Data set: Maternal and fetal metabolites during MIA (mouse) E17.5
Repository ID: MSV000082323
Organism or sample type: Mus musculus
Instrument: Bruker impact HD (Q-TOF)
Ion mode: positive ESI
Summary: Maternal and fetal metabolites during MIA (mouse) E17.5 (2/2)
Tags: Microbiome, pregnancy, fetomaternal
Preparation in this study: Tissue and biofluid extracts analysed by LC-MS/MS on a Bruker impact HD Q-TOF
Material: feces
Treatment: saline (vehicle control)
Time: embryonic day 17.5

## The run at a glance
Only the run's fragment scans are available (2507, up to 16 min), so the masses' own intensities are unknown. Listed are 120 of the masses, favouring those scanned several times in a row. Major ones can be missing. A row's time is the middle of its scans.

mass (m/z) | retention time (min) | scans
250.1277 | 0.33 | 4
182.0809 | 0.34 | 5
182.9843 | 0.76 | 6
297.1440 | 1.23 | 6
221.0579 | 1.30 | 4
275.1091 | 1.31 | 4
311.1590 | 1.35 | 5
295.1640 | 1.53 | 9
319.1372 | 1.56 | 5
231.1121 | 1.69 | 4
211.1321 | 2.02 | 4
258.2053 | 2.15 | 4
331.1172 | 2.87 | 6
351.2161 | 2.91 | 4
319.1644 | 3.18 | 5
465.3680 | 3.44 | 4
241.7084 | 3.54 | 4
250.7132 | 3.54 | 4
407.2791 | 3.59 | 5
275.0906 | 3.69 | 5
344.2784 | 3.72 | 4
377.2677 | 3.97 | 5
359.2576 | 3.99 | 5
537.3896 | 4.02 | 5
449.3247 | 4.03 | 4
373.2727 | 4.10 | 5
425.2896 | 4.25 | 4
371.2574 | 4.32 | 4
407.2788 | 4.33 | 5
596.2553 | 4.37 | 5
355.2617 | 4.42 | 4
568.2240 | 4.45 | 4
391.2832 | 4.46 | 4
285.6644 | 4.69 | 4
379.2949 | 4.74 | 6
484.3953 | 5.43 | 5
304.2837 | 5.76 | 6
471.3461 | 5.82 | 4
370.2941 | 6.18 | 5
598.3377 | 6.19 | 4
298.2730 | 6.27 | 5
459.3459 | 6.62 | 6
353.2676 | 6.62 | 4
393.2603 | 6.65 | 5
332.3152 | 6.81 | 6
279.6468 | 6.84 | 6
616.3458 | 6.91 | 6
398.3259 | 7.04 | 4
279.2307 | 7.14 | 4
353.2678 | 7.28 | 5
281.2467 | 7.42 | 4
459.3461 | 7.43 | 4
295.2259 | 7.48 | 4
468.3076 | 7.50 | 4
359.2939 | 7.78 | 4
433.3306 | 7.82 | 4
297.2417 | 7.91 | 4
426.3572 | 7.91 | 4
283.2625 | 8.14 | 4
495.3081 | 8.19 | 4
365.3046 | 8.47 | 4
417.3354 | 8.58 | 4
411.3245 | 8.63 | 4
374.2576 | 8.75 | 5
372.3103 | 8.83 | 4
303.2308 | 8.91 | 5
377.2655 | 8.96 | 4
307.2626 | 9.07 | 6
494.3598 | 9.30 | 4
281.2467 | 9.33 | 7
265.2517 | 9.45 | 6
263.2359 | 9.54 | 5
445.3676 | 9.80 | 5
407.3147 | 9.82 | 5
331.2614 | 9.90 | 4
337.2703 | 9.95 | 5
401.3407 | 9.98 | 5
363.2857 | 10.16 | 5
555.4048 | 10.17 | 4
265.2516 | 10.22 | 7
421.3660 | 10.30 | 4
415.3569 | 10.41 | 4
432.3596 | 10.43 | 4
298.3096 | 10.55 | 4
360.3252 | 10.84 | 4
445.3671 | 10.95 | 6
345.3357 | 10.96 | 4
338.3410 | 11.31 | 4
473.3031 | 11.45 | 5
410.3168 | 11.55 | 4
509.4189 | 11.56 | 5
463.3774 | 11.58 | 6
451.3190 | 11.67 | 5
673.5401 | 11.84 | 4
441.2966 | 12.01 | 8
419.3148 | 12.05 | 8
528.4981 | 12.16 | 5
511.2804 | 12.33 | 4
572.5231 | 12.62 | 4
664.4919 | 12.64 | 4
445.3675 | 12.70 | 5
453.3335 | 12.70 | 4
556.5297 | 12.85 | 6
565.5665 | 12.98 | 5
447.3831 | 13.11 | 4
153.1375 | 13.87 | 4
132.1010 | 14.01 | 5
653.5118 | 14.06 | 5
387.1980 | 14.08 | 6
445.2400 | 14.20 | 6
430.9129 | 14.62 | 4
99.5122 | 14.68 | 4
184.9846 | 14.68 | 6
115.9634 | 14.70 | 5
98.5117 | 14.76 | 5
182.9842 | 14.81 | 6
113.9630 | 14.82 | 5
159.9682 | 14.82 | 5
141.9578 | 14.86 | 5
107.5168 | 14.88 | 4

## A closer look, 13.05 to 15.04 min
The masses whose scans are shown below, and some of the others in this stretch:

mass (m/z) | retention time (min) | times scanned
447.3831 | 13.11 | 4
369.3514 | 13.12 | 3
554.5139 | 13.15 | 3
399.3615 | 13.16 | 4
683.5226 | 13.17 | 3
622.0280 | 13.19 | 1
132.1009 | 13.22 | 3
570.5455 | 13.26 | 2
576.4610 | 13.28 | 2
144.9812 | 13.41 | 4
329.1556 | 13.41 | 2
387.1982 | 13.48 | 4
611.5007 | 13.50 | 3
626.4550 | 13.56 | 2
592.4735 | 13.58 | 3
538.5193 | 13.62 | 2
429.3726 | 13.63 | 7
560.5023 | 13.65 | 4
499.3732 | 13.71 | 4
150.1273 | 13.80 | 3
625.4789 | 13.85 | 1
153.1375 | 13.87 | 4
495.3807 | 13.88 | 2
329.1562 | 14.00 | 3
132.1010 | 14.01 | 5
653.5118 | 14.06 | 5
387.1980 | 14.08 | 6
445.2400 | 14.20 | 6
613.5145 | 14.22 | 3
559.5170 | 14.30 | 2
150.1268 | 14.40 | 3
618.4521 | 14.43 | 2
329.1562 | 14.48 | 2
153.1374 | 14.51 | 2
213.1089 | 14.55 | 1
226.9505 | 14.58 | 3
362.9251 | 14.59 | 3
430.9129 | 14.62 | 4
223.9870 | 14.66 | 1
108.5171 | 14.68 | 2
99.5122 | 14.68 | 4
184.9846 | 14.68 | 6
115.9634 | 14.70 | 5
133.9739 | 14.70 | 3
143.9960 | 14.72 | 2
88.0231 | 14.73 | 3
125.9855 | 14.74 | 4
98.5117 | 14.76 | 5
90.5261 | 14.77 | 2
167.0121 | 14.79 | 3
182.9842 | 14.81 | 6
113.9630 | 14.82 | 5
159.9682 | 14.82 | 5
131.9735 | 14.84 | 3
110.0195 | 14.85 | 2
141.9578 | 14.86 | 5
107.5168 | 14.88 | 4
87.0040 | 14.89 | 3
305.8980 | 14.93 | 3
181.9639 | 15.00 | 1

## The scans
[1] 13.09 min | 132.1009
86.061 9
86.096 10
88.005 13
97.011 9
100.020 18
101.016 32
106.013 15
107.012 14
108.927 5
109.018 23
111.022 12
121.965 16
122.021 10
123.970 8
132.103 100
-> Neutral losses: CH2O2 to 86.096. Low-mass fragments fit 86.096 C5H12N+. Commonly read as 86.096 (leucine or isoleucine immonium), though other structures fit. Formula: undetermined. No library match.

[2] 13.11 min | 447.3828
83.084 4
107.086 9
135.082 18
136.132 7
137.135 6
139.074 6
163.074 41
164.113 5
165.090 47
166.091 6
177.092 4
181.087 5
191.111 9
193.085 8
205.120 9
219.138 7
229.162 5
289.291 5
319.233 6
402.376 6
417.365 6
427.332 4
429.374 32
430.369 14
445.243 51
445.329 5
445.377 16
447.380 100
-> Ion C29H51O3+, likely [M+H]+ of C29H50O3; structure open.

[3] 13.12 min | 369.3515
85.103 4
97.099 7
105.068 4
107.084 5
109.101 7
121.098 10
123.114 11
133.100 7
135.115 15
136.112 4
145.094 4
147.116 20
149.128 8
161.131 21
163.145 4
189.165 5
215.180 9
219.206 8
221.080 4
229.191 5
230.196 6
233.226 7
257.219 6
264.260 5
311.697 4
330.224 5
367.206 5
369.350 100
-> Ion formula C27H45+; adduct and structure open.

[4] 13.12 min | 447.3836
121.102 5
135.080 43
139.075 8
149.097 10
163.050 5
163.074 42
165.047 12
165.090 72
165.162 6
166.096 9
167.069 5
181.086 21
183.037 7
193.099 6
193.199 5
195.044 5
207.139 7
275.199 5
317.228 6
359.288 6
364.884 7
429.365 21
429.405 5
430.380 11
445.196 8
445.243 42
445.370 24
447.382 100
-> Ion formula C29H51O3+; adduct and structure open. A better scan would help confirm this. (p = 0.96).
Peak formulas, by exact mass:
447.382 precursor
430.380 C29H50O2+•
275.199 C18H27O2+
181.086 C10H13O3+
167.069 C9H11O3+
165.162 C12H21+
165.090 C10H13O2+
163.074 C10H11O2+
139.075 C8H11O2+
135.080 C9H11O+
Candidates for C29H50O3 [M+H]+, with the chance of each:
Tocopherylquinone, CC1=C(C)C(=O)C(CCC(C)(O)CCCC(C)CCCC(C)CCCC(C)C)=C(C)C1=O: 29%
Cc1c(O)c(C)c2c(c1CO)OC(C)(CCCC(C)CCCC(C)CCCC(C)C)CC2: 11%
Cc1c(C)c2c(c(C)c1O)CCC(C)(CCCC(C)CCCC(C)CCC(O)C(C)C)O2: 6%
Cc1c(C)c2c(c(C)c1O)CCC(C)(CCCC(C)CC(O)CC(C)CCCC(C)C)O2: 5%
13-hydroxy-alpha-tocopherol, Cc1c(C)c2c(c(C)c1O)CCC(C)(CCCC(C)CCCC(C)CCCC(C)CO)O2: 5%
not listed: 44%

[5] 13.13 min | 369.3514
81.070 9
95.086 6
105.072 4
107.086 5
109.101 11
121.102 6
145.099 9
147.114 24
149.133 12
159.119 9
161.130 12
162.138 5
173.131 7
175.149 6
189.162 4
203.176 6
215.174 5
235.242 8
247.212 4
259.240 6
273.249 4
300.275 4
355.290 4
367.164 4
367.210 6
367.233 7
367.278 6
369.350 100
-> Ion formula C27H45+; adduct and structure open.

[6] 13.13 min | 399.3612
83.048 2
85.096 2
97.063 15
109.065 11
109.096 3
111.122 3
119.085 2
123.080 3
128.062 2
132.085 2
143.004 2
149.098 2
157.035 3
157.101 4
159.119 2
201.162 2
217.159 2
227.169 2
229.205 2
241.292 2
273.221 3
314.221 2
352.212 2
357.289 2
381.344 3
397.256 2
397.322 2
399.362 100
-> Ion formula probably C28H47O+.

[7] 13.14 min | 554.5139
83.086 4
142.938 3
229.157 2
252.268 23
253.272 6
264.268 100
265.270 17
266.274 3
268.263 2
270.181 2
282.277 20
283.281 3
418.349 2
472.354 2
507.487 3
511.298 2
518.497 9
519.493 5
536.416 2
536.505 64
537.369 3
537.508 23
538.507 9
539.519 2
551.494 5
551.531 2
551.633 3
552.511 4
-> Probably Cer 34:1;O3, C34H67NO4, as [M+H]+. A better scan would help confirm this. (p = 0.70).
Peak formulas, by exact mass:
264.268 C18H34N+
252.268 C17H34N+

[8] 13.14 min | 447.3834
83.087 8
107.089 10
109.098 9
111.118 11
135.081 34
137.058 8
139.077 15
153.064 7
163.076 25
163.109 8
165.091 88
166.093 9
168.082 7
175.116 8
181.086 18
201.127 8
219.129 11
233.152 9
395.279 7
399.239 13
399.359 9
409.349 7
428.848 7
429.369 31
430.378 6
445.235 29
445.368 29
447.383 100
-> Ion formula C29H51O3+; adduct and structure open.

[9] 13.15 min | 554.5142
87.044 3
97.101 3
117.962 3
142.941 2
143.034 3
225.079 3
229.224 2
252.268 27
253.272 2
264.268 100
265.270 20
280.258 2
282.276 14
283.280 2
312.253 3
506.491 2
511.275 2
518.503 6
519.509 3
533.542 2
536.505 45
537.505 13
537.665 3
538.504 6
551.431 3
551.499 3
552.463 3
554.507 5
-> Probably Cer 34:1;O3, C34H67NO4, as [M+H]+. A better scan would help confirm this. (p = 0.70).
Peak formulas, by exact mass:
554.507 precursor
264.268 C18H34N+
252.268 C17H34N+

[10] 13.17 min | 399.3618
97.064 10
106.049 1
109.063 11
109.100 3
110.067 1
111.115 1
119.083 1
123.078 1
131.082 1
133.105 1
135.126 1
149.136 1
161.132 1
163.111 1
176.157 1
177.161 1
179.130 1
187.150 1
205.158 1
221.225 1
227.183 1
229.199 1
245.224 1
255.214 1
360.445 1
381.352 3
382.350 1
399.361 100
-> Ion C28H47O+, likely [M+H]+ of C28H46O; structure open.

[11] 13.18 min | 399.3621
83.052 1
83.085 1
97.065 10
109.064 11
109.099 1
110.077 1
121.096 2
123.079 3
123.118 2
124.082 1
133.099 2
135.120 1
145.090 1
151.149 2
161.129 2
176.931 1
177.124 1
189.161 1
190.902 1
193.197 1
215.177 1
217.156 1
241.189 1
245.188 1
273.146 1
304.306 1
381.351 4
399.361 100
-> Ion C28H47O+, likely [M+H]+ of C28H46O; structure open. (p = 0.78). Likely class: Steroids and steroid derivatives. A better scan would help confirm this.
Peak formulas, by exact mass:
399.361 precursor
381.351 C28H45+ (H2O lost)
245.188 C17H25O+
123.079 C8H11O+
109.064 C7H9O+
97.065 C6H9O+
83.085 C6H11+
Candidates for C28H46O [M+H]+, with the chance of each:
CCC(C)CCCC(C)C1CCC2C3CCC4=CC(=O)CCC4(C)C3CCC12C: 18%
campest-4-en-3-one, CC(C)C(C)CCC(C)C1CCC2C3CCC4=CC(=O)CCC4(C)C3CCC12C: 10%
CCC(CCCC(C)C)C1CCC2C3CCC4=CC(=O)CCC4(C)C3CCC12C: 5%
CC(C)CCCC(C)C1CCC2C3C(C)CC4=CC(=O)CCC4(C)C3CCC12C: 4%
not listed: 63%

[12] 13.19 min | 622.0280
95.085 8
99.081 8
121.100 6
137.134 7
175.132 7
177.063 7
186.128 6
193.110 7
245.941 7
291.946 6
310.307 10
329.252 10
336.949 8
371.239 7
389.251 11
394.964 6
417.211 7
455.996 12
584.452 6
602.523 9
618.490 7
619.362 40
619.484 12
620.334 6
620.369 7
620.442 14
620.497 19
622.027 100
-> Low-mass fragments fit 121.100 C9H13+, 95.085 C7H11+. Formula: undetermined. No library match.

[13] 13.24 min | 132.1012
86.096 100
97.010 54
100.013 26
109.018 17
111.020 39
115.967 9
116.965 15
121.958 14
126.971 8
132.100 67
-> Tentatively Leucine, CC(C)CC(N)C(=O)O or a related isomer (C6H13NO2, [M+H]+).

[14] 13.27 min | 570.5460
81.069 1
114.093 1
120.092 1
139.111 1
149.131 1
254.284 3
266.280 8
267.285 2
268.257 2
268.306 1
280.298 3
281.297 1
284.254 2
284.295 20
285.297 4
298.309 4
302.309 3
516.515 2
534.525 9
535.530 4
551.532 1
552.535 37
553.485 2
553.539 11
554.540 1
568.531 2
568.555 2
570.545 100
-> Tentatively the lipid Cer 35:0;O3 (C35H71NO4, [M+H]+). (p = 0.51).
Peak formulas, by exact mass:
570.545 precursor
552.535 C35H70NO3+ (H2O lost)
534.525 C35H68NO2+ (2 H2O lost)
298.309 C19H40NO+
284.295 C18H38NO+
280.298 C19H38N+
254.284 C17H36N+

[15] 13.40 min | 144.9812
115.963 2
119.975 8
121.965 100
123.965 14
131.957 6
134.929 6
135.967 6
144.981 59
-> Reads as inorganic or metal-containing ion. (p = 0.80)

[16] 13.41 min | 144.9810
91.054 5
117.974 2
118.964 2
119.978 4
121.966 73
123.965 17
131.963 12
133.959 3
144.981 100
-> Reads as inorganic or metal-containing ion. (p = 0.80)

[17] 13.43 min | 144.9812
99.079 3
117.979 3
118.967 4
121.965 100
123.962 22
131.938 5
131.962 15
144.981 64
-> Reads as inorganic or metal-containing ion. (p = 0.80)

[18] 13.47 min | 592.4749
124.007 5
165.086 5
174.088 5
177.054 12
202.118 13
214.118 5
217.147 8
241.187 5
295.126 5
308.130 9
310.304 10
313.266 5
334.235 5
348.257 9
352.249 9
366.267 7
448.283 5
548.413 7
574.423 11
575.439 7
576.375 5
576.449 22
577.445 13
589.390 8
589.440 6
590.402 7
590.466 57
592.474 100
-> Formula: undetermined. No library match.

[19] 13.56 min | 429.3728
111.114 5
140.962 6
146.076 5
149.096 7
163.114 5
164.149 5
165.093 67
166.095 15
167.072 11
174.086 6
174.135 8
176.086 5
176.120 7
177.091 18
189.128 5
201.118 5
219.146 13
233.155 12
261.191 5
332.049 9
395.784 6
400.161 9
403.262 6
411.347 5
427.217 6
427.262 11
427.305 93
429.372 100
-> Ion formula C29H49O2+; adduct and structure open. A better scan would help confirm this. Some main peaks are unassigned, so the spectrum may be mixed.

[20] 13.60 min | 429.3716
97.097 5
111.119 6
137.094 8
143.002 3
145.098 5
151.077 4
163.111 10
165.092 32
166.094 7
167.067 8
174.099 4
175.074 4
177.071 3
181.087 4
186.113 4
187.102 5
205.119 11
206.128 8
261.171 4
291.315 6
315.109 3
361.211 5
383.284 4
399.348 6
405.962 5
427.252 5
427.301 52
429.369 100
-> Ion formula probably C29H49O2+.

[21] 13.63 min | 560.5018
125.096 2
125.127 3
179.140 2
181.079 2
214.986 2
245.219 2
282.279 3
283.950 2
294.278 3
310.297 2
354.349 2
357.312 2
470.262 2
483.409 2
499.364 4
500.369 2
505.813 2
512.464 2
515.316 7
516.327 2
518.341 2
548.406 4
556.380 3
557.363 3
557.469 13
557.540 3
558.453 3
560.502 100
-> Ion formula C34H67NNaO3+; adduct and structure open. This ion alone may not settle the call.

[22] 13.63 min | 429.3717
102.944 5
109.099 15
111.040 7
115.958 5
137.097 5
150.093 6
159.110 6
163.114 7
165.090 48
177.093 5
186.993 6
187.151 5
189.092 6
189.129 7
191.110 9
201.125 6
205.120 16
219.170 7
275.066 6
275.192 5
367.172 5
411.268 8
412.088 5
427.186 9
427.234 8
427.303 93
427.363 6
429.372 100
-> Ion formula probably C29H49O2+.

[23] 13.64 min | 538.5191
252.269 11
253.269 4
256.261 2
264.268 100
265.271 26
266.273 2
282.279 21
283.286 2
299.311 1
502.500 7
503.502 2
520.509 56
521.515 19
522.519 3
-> Level 3: Cer 18:1;O2/16:0 | C34H67NO3 | [M+H]+.
Peak formulas, by exact mass:
520.509 C34H66NO2+ (H2O lost)
282.279 C18H36NO+
264.268 C18H34N+

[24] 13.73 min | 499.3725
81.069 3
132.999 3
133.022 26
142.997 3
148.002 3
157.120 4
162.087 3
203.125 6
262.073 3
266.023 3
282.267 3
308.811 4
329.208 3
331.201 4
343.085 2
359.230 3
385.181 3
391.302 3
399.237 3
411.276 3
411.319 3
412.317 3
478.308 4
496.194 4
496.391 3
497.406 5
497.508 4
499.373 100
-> Low-mass fragments fit 142.997 C5H3O5+, 81.069 C6H9+. Formula: undetermined. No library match.

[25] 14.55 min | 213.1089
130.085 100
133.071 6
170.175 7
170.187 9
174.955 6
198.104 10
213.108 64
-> Formula: undetermined. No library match.

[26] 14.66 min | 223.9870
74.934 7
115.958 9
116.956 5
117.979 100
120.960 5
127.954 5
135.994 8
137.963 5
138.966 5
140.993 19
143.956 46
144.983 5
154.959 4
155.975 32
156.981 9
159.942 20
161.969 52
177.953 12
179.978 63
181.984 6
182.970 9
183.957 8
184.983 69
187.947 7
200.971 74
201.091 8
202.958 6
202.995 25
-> Reads as inorganic or metal-containing ion. (p = 0.80)

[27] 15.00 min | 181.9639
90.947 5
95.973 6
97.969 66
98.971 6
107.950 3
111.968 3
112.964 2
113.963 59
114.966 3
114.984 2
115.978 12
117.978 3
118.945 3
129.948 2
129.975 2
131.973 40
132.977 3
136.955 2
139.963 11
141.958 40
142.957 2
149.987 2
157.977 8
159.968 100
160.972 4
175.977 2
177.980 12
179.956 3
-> Reads as inorganic or metal-containing ion. (p = 0.65)

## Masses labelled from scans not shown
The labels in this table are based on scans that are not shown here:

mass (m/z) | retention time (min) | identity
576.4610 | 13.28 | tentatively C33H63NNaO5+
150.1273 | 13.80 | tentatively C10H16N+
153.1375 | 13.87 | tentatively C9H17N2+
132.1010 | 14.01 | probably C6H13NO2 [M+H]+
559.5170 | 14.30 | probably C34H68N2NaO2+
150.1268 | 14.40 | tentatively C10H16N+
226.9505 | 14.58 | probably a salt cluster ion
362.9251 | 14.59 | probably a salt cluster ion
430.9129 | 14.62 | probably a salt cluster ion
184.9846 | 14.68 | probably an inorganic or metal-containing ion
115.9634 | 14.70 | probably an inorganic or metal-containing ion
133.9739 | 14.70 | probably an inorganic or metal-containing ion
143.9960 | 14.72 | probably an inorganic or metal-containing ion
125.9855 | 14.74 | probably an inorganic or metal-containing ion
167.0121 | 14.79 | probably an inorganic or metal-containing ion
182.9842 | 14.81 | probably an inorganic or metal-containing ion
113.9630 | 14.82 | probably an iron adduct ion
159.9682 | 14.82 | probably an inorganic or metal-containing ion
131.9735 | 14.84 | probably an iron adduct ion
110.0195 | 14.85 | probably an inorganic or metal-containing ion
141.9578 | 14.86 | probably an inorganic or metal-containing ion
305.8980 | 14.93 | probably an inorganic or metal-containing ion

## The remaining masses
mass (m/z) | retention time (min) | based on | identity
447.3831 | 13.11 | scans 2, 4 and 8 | probably C29H50O3 [M+H]+
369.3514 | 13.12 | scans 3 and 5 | probably C27H45+
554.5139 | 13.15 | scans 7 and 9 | likely Cer 34:1;O3, C34H67NO4 [M+H]+
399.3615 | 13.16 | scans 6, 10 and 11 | probably C28H46O [M+H]+
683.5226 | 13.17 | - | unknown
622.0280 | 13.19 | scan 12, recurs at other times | unknown (perhaps background, or a peak's tail)
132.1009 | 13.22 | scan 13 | tentatively Leucine or an isomer, C6H13NO2 [M+H]+
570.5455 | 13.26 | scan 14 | tentatively Cer 35:0;O3, C35H71NO4 [M+H]+
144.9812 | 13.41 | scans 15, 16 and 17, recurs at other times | probably an inorganic or metal-containing ion (perhaps background, or a peak's tail)
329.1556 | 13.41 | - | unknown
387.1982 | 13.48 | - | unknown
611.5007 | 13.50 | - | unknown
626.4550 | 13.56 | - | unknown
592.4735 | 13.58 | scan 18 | unknown
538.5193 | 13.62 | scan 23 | Cer 18:1;O2/16:0, C34H67NO3 [M+H]+
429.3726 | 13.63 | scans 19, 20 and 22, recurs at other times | probably C29H49O2+ (the spectrum may be mixed) (perhaps background, or a peak's tail)
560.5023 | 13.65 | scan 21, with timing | probably [M+Na]+ of the molecule that gives 538.5193 (Cer 18:1;O2/16:0)
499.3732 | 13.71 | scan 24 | unknown
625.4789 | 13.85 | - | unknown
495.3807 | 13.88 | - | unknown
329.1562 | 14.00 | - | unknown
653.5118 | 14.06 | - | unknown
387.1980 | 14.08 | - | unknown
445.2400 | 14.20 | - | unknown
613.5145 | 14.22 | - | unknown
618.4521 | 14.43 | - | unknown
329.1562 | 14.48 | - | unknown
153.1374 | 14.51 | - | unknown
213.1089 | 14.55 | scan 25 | unknown
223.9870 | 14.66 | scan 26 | probably an inorganic or metal-containing ion
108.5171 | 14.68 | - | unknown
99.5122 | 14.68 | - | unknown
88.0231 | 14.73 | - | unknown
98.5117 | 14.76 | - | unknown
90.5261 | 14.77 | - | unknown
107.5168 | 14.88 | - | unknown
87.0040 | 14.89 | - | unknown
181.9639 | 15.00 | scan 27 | probably an inorganic or metal-containing ion

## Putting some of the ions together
- At 13.62 min, 2 masses probably come from one molecule, Cer 18:1;O2/16:0 (C34H67NO3): 538.5193 [M+H]+ and 560.5023 [M+Na]+.